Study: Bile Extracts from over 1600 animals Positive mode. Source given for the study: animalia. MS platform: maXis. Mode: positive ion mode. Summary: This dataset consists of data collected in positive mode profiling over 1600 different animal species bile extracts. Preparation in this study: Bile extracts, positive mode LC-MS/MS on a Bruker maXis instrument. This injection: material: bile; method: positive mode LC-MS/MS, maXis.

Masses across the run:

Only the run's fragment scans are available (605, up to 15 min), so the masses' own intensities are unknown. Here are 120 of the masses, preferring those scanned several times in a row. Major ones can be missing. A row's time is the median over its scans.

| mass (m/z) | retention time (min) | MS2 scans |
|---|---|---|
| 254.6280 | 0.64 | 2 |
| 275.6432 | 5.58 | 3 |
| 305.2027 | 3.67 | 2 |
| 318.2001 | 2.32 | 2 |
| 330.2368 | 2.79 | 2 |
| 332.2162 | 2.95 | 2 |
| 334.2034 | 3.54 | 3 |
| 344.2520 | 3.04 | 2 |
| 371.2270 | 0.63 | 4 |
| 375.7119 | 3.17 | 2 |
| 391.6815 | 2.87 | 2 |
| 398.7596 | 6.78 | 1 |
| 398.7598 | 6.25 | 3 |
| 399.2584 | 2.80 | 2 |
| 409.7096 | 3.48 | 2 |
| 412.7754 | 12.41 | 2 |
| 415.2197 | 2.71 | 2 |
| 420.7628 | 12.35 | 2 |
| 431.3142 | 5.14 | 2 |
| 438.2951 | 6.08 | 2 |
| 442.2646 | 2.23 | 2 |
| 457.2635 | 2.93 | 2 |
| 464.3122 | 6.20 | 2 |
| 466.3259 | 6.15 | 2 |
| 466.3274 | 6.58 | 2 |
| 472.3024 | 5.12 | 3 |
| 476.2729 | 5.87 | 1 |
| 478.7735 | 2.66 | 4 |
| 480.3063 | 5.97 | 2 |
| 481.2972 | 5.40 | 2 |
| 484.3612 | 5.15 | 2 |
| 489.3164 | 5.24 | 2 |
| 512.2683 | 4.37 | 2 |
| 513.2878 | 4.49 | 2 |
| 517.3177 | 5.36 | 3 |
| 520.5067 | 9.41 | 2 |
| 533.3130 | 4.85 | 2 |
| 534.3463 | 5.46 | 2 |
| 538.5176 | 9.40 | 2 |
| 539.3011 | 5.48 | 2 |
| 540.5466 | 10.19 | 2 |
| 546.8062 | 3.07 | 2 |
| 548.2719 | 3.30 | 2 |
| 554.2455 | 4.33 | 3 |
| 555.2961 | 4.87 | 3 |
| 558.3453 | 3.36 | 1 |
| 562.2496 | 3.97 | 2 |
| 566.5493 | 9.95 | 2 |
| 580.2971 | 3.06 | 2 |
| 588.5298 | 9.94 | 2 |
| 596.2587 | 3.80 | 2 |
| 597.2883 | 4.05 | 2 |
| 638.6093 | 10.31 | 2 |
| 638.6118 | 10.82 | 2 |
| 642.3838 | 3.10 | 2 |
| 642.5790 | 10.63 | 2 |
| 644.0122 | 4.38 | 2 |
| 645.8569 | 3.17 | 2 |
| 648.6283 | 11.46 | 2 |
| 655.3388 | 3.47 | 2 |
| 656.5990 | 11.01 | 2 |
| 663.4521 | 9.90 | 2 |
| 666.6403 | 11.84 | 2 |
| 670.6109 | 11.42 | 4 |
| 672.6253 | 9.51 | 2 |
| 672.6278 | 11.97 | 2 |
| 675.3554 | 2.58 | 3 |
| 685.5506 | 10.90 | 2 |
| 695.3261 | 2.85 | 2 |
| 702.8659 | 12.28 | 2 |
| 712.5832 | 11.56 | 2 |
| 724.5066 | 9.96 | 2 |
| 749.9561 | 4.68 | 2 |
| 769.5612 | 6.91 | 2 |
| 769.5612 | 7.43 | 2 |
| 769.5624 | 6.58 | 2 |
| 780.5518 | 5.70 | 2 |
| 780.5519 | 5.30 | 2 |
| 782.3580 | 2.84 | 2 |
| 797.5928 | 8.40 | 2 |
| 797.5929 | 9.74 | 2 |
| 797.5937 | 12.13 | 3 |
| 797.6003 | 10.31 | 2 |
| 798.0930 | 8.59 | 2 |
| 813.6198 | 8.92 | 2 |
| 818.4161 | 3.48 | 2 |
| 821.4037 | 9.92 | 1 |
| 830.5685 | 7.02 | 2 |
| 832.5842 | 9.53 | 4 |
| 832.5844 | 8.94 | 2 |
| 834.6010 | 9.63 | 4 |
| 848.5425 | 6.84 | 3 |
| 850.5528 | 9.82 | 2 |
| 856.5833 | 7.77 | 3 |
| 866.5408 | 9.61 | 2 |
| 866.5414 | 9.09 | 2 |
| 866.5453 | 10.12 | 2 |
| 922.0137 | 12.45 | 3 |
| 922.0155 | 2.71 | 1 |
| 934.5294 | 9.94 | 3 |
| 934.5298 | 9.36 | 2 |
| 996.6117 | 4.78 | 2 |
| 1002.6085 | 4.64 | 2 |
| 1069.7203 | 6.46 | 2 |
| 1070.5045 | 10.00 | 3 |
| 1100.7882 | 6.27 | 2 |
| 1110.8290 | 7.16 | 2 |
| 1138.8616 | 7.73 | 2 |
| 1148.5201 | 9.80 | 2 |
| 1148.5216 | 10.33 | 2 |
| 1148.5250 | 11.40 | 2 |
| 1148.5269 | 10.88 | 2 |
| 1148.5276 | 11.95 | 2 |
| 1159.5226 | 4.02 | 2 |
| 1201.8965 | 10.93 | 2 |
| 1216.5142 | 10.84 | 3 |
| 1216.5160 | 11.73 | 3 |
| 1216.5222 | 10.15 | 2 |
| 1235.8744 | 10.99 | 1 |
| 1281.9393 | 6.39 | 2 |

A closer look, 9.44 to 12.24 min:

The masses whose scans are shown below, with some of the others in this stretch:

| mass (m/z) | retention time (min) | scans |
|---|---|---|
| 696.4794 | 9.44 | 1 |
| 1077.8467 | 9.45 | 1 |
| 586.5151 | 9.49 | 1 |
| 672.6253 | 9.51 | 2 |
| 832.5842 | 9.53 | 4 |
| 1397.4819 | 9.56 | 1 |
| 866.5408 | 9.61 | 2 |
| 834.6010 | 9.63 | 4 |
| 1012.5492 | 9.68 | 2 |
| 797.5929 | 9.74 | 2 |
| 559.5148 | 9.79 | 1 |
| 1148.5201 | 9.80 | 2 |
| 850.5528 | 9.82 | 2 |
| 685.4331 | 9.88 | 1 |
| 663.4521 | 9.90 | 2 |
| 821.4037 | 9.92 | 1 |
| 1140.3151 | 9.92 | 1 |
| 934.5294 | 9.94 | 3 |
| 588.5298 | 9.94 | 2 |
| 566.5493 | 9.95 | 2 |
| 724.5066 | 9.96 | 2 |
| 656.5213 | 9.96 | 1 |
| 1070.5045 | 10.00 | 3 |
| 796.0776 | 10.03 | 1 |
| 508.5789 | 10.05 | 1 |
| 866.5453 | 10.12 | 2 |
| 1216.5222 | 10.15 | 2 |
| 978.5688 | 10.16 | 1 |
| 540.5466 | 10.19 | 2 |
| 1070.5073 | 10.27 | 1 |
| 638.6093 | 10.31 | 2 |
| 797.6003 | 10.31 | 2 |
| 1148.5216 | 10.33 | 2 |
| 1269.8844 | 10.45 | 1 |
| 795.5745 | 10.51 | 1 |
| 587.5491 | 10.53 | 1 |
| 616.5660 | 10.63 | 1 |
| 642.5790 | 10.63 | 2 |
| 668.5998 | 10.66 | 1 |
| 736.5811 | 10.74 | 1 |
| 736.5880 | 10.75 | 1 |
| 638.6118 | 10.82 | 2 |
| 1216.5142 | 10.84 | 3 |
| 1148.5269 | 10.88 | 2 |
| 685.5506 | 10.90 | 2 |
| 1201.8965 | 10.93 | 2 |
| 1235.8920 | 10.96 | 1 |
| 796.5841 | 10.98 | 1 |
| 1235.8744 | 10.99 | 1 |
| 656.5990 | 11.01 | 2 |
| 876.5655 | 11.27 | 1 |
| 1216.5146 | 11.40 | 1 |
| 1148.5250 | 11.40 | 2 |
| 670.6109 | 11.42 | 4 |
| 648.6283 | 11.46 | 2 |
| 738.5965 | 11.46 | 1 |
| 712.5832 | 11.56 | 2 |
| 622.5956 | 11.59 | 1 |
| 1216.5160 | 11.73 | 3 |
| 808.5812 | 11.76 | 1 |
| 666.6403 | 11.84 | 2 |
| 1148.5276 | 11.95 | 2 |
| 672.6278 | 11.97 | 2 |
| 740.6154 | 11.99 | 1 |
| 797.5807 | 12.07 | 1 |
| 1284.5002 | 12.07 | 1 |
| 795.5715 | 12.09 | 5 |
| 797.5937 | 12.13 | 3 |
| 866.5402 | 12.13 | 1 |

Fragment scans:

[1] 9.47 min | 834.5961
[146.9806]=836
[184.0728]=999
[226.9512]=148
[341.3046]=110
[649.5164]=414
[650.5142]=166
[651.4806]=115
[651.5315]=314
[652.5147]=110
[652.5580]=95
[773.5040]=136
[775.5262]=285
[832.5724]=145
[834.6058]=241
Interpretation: Ion C48H85NO8P+, likely [M+H]+ of C48H84NO8P; structure open. This scan alone may not settle the call.
Peak assignments: m/z 834.6058 C48H85NO8P+ precursor | m/z 775.5262 C45H76O8P+ loss of C3H9N | m/z 341.3046 C21H41O3+ | m/z 184.0728 C5H15NO4P+

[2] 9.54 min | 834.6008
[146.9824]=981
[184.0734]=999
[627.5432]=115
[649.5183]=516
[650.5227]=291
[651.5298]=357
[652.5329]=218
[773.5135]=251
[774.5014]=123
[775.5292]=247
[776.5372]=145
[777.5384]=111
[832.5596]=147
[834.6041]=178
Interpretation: Ion formula probably C46H86NNaO8P+. This scan alone may not settle the call.
Peak assignments: m/z 834.6041 C46H86NNaO8P+ precursor | m/z 777.5384 C43H79NaO8P+ loss of C3H7N | m/z 146.9824 C2H5NaO4P+

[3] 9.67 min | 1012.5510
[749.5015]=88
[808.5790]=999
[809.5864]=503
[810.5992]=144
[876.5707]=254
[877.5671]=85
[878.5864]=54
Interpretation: Ion formula probably C53H84NNaO14P+.

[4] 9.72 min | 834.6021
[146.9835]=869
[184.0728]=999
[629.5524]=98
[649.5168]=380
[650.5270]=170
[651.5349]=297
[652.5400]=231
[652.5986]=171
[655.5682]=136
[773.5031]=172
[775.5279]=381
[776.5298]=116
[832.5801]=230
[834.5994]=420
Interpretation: Probably PC 40:6, C48H84NO8P, as [M+H]+. This scan alone may not settle the call.
Peak assignments: m/z 834.5994 C48H85NO8P+ precursor | m/z 775.5279 C45H76O8P+ loss of C3H9N | m/z 184.0728 C5H15NO4P+ | m/z 146.9835 C4H4O4P+

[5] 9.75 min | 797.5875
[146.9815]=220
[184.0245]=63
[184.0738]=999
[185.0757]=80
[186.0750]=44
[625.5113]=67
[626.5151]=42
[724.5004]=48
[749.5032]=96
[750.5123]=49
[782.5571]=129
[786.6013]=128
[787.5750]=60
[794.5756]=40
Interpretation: Ion formula probably C45H83NO8P+.

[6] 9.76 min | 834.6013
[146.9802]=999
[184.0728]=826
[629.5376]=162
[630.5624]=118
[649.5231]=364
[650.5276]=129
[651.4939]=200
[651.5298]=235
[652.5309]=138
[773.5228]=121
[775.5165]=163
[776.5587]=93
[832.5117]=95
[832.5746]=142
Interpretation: Ion formula probably C48H85NO8P+.
Peak assignments: m/z 776.5587 C45H79NO7P+ loss of C3H6O | m/z 184.0728 C5H15NO4P+

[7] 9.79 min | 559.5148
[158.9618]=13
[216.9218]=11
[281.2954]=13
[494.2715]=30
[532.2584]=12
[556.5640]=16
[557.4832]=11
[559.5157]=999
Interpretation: Reads as inorganic or metal-containing ion. This scan alone may not settle the call.

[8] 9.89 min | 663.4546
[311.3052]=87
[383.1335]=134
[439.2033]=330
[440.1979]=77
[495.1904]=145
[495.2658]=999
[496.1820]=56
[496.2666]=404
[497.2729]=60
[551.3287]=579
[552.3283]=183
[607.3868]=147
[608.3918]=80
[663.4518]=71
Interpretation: Likely Tris(2,4-di-tert-butylphenyl)phosphate, CC(C)(C)c1ccc(OP(=O)(Oc2ccc(C(C)(C)C)cc2C(C)(C)C)Oc2ccc(C(C)(C)C)cc2C(C)(C)C)c(C(C)(C)C)c1 (C42H63O4P, [M+H]+).
Chance of each structure for C42H63O4P [M+H]+: Tris(2,4-di-tert-butylphenyl)phosphate, CC(C)(C)c1ccc(OP(=O)(Oc2ccc(C(C)(C)C)cc2C(C)(C)C)Oc2ccc(C(C)(C)C)cc2C(C)(C)C)c(C(C)(C)C)c1: 0.83 | none of these: 0.17
Peak assignments: m/z 663.4518 C42H64O4P+ precursor | m/z 607.3868 C38H56O4P+ loss of C4H8 | m/z 551.3287 C34H48O4P+ | m/z 495.2658 C30H40O4P+ | m/z 439.2033 C26H32O4P+

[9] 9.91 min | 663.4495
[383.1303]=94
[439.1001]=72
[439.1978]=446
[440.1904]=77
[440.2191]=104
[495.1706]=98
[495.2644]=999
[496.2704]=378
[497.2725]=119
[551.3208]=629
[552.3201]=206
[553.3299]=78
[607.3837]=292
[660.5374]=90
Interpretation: Composition C42H64O4P+; not identified further. This scan alone may not settle the call. Much of the strong signal is not assigned to this ion.

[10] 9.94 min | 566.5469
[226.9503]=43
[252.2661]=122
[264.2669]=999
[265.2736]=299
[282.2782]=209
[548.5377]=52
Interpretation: [M+H]+ of Cer 18:1;O2/18:0, C36H71NO3 (rule-based lipid annotation).
Peak assignments: m/z 548.5377 C36H70NO2+ loss of H2O | m/z 282.2782 C18H36NO+ | m/z 264.2669 C18H34N+

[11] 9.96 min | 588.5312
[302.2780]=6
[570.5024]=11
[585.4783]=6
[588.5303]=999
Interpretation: Appears at about the same time as scan 10, and the two masses fit one molecule, C36H71NO3, as [M+H]+ there and [M+Na]+ here. So this ion is probably C36H71NNaO3+.

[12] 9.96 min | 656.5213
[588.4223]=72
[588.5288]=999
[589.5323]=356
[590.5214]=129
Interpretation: Reads as inorganic or metal-containing ion.

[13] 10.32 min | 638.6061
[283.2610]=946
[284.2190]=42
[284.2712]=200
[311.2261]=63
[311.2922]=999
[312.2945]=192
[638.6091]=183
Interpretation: Ion formula probably C40H80NO4+.
Peak assignments: m/z 638.6091 C40H80NO4+ precursor | m/z 311.2922 C20H39O2+ | m/z 283.2610 C18H35O2+

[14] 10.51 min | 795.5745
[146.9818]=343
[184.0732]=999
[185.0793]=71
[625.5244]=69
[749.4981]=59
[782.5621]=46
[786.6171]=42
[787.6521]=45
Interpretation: Ion formula probably C45H81NO8P+.

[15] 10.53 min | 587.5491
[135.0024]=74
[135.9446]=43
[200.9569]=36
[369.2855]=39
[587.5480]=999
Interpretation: Reads as inorganic or metal-containing ion. This scan alone may not settle the call.

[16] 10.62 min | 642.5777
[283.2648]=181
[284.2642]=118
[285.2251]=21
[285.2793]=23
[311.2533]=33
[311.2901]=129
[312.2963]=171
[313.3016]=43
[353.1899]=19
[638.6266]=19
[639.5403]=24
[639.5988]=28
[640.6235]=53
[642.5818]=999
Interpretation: Ion formula probably C42H76NO3+. This scan alone may not settle the call.

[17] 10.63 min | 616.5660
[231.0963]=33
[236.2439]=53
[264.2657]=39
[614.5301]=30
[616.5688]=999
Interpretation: Ion formula probably C40H74NO3+. This scan alone may not settle the call.

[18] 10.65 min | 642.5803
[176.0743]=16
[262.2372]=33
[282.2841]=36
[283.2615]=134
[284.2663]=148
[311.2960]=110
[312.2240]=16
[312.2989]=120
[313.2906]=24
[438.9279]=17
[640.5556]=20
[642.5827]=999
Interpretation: Ion formula probably C42H76NO3+. This scan alone may not settle the call.

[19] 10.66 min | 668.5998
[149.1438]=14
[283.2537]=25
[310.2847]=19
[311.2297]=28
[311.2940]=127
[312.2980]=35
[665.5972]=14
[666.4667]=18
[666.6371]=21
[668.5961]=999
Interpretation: Reads as inorganic or metal-containing ion. This scan alone may not settle the call.

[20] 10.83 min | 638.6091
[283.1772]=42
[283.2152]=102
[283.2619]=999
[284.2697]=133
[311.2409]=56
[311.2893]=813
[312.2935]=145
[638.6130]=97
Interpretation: Ion formula probably C40H80NO4+.
Peak assignments: m/z 638.6130 C40H80NO4+ precursor | m/z 283.2619 C18H35O2+

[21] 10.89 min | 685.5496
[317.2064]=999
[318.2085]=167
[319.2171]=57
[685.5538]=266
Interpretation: Ion C45H74NaO3+, likely [M+Na]+ of C45H74O3; structure open.
Peak assignments: m/z 685.5538 C45H74NaO3+ precursor | m/z 317.2064 C18H30NaO3+

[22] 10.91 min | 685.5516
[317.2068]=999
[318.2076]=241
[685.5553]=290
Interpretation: Ion C45H74NaO3+, likely [M+Na]+ of C45H74O3; structure open. This scan alone may not settle the call.
Peak assignments: m/z 685.5553 C45H74NaO3+ precursor | m/z 317.2068 C18H30NaO3+

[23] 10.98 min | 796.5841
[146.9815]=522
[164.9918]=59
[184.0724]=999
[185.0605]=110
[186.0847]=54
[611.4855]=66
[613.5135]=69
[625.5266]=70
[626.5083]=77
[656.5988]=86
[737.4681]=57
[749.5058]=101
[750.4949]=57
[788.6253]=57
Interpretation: Ion C45H83NO8P+, likely [M+H]+ of C45H82NO8P; structure open.
Peak assignments: m/z 656.5988 C43H78NO3+ | m/z 185.0605 C12H9O2+ | m/z 184.0724 C5H15NO4P+

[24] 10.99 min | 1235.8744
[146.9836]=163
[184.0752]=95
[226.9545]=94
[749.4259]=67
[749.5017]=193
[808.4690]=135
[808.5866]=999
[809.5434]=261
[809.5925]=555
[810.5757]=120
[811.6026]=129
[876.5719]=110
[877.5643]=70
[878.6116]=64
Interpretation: Ion formula probably C62H115N12O13+. Another ion of the same compound would help confirm this.
Peak assignments: m/z 184.0752 C12H10NO+

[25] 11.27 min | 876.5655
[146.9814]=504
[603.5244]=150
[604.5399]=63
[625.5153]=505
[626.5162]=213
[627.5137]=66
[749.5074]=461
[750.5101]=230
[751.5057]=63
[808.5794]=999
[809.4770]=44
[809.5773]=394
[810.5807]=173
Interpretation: Ion formula probably C47H84NNaO10P+. Another ion of the same compound would help confirm this.
Peak assignments: m/z 146.9814 C2H5NaO4P+

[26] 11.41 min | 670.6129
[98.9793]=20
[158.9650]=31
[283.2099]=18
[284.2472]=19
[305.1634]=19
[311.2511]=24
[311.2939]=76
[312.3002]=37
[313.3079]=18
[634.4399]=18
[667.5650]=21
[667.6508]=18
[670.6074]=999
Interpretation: Reads as inorganic or metal-containing ion. This scan alone may not settle the call.

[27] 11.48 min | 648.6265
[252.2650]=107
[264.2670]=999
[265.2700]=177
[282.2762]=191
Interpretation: Level 3: Cer 18:1;O2/24:1 | C42H81NO3 | [M+H]+.
Peak assignments: m/z 264.2670 C18H34N+

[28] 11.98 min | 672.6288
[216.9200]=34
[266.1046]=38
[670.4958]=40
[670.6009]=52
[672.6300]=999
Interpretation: Ion formula probably C42H83NNaO3+. Another ion of the same compound would help confirm this.

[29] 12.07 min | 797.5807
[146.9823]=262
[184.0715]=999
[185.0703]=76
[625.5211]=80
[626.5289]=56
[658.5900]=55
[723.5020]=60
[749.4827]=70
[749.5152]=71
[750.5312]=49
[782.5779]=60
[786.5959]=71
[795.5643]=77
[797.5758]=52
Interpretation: Ion C44H82N2O8P+, likely [M+NH4]+ of C44H78NO8P; structure open.
Peak assignments: m/z 797.5758 C44H82N2O8P+ precursor | m/z 723.5020 C40H72N2O7P+ loss of C4H10O | m/z 625.5211 C41H69O4+ | m/z 185.0703 C11H9N2O+

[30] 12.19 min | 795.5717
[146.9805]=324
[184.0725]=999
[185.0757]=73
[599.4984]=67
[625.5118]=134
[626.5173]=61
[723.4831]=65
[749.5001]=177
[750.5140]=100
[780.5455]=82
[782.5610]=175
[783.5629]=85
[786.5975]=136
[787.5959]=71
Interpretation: Ion formula probably C45H81NO8P+.

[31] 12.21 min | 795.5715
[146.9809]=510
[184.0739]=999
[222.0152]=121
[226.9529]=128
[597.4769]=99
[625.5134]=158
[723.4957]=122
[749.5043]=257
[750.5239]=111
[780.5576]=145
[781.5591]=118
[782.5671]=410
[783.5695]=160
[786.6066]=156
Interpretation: Ion formula probably C45H81NO8P+.

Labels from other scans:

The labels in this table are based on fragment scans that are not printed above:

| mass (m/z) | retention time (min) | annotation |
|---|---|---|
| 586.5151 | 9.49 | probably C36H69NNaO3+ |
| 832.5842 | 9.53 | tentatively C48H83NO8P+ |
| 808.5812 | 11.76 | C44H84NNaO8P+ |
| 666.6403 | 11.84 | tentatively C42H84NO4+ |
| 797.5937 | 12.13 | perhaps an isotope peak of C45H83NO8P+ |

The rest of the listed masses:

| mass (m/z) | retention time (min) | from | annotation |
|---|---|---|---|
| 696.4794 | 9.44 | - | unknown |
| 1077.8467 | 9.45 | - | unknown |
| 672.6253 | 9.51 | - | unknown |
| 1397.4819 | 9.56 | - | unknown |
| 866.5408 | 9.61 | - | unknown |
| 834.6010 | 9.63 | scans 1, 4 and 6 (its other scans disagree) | likely PC 40:6, C48H84NO8P [M+H]+ |
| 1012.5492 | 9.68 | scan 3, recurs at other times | tentatively C53H84NNaO14P+ (perhaps background, or a peak's tail) |
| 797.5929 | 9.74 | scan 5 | perhaps an isotope peak of C45H83NO8P+ |
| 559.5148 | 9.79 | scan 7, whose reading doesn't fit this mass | unknown |
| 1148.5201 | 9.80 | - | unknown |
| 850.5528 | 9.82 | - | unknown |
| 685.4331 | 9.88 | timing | probably [M+Na]+ of the molecule that gives 663.4521 (likely Tris(2,4-di-tert-butylphenyl)phosphate), usually a lab contaminant |
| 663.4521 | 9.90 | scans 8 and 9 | likely Tris(2,4-di-tert-butylphenyl)phosphate, C42H63O4P [M+H]+, usually a lab contaminant |
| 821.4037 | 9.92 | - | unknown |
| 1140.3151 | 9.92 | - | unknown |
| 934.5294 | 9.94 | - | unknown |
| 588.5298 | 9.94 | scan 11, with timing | probably [M+Na]+ of the molecule that gives 566.5493 (Cer 18:1;O2/18:0) |
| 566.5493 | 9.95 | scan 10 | Cer 18:1;O2/18:0, C36H71NO3 [M+H]+ |
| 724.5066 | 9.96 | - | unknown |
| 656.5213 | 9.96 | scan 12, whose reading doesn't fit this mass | unknown |
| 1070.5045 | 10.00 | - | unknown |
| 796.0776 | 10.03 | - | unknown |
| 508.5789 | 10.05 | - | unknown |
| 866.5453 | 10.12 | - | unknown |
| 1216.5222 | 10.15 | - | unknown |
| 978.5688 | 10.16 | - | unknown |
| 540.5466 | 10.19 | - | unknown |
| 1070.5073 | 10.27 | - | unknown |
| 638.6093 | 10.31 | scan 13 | tentatively C40H80NO4+ |
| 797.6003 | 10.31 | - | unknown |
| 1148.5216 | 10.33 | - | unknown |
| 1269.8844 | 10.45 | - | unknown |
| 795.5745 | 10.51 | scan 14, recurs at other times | perhaps an isotope peak of C45H81NO8P+ (perhaps background, or a peak's tail) |
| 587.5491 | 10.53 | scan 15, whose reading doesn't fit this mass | unknown |
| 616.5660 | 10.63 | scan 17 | tentatively C40H74NO3+ |
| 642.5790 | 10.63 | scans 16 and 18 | tentatively C42H76NO3+ |
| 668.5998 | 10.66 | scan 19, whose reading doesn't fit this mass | unknown |
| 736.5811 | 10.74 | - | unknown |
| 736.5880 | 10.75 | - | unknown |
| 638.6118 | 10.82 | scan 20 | tentatively C40H80NO4+ |
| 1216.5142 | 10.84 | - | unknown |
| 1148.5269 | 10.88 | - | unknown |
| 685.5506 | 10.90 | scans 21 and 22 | probably C45H74O3 [M+Na]+ |
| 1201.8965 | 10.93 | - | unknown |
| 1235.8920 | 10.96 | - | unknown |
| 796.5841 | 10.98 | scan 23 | probably C45H82NO8P [M+H]+ |
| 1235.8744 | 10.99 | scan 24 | tentatively C62H115N12O13+ |
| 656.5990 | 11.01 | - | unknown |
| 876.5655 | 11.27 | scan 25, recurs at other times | tentatively C47H84NNaO10P+ (perhaps background, or a peak's tail) |
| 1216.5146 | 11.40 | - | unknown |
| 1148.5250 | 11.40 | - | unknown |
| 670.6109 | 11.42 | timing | probably [M+Na]+ of the molecule that gives 648.6283 (Cer 18:1;O2/24:1) |
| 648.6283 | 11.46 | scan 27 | Cer 18:1;O2/24:1, C42H81NO3 [M+H]+ |
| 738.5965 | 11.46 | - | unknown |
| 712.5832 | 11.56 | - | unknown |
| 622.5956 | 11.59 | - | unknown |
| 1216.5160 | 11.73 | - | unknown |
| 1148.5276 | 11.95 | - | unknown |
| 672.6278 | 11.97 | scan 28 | tentatively C42H83NNaO3+ |
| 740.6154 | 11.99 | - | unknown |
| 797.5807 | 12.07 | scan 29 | probably C44H78NO8P [M+NH4]+ |
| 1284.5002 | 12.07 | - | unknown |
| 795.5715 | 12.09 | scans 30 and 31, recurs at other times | perhaps an isotope peak of C45H81NO8P+ (perhaps background, or a peak's tail) |
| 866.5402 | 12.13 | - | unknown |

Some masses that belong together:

- At 9.90 min, 2 masses probably come from one molecule, likely Tris(2,4-di-tert-butylphenyl)phosphate (C42H63O4P), usually a lab contaminant: 663.4521 [M+H]+ and 685.4331 [M+Na]+.
- At 9.95 min, 2 masses probably come from one molecule, Cer 18:1;O2/18:0 (C36H71NO3): 566.5493 [M+H]+ and 588.5298 [M+Na]+.
- At 11.46 min, 2 masses probably come from one molecule, Cer 18:1;O2/24:1 (C42H81NO3): 648.6283 [M+H]+ and 670.6109 [M+Na]+.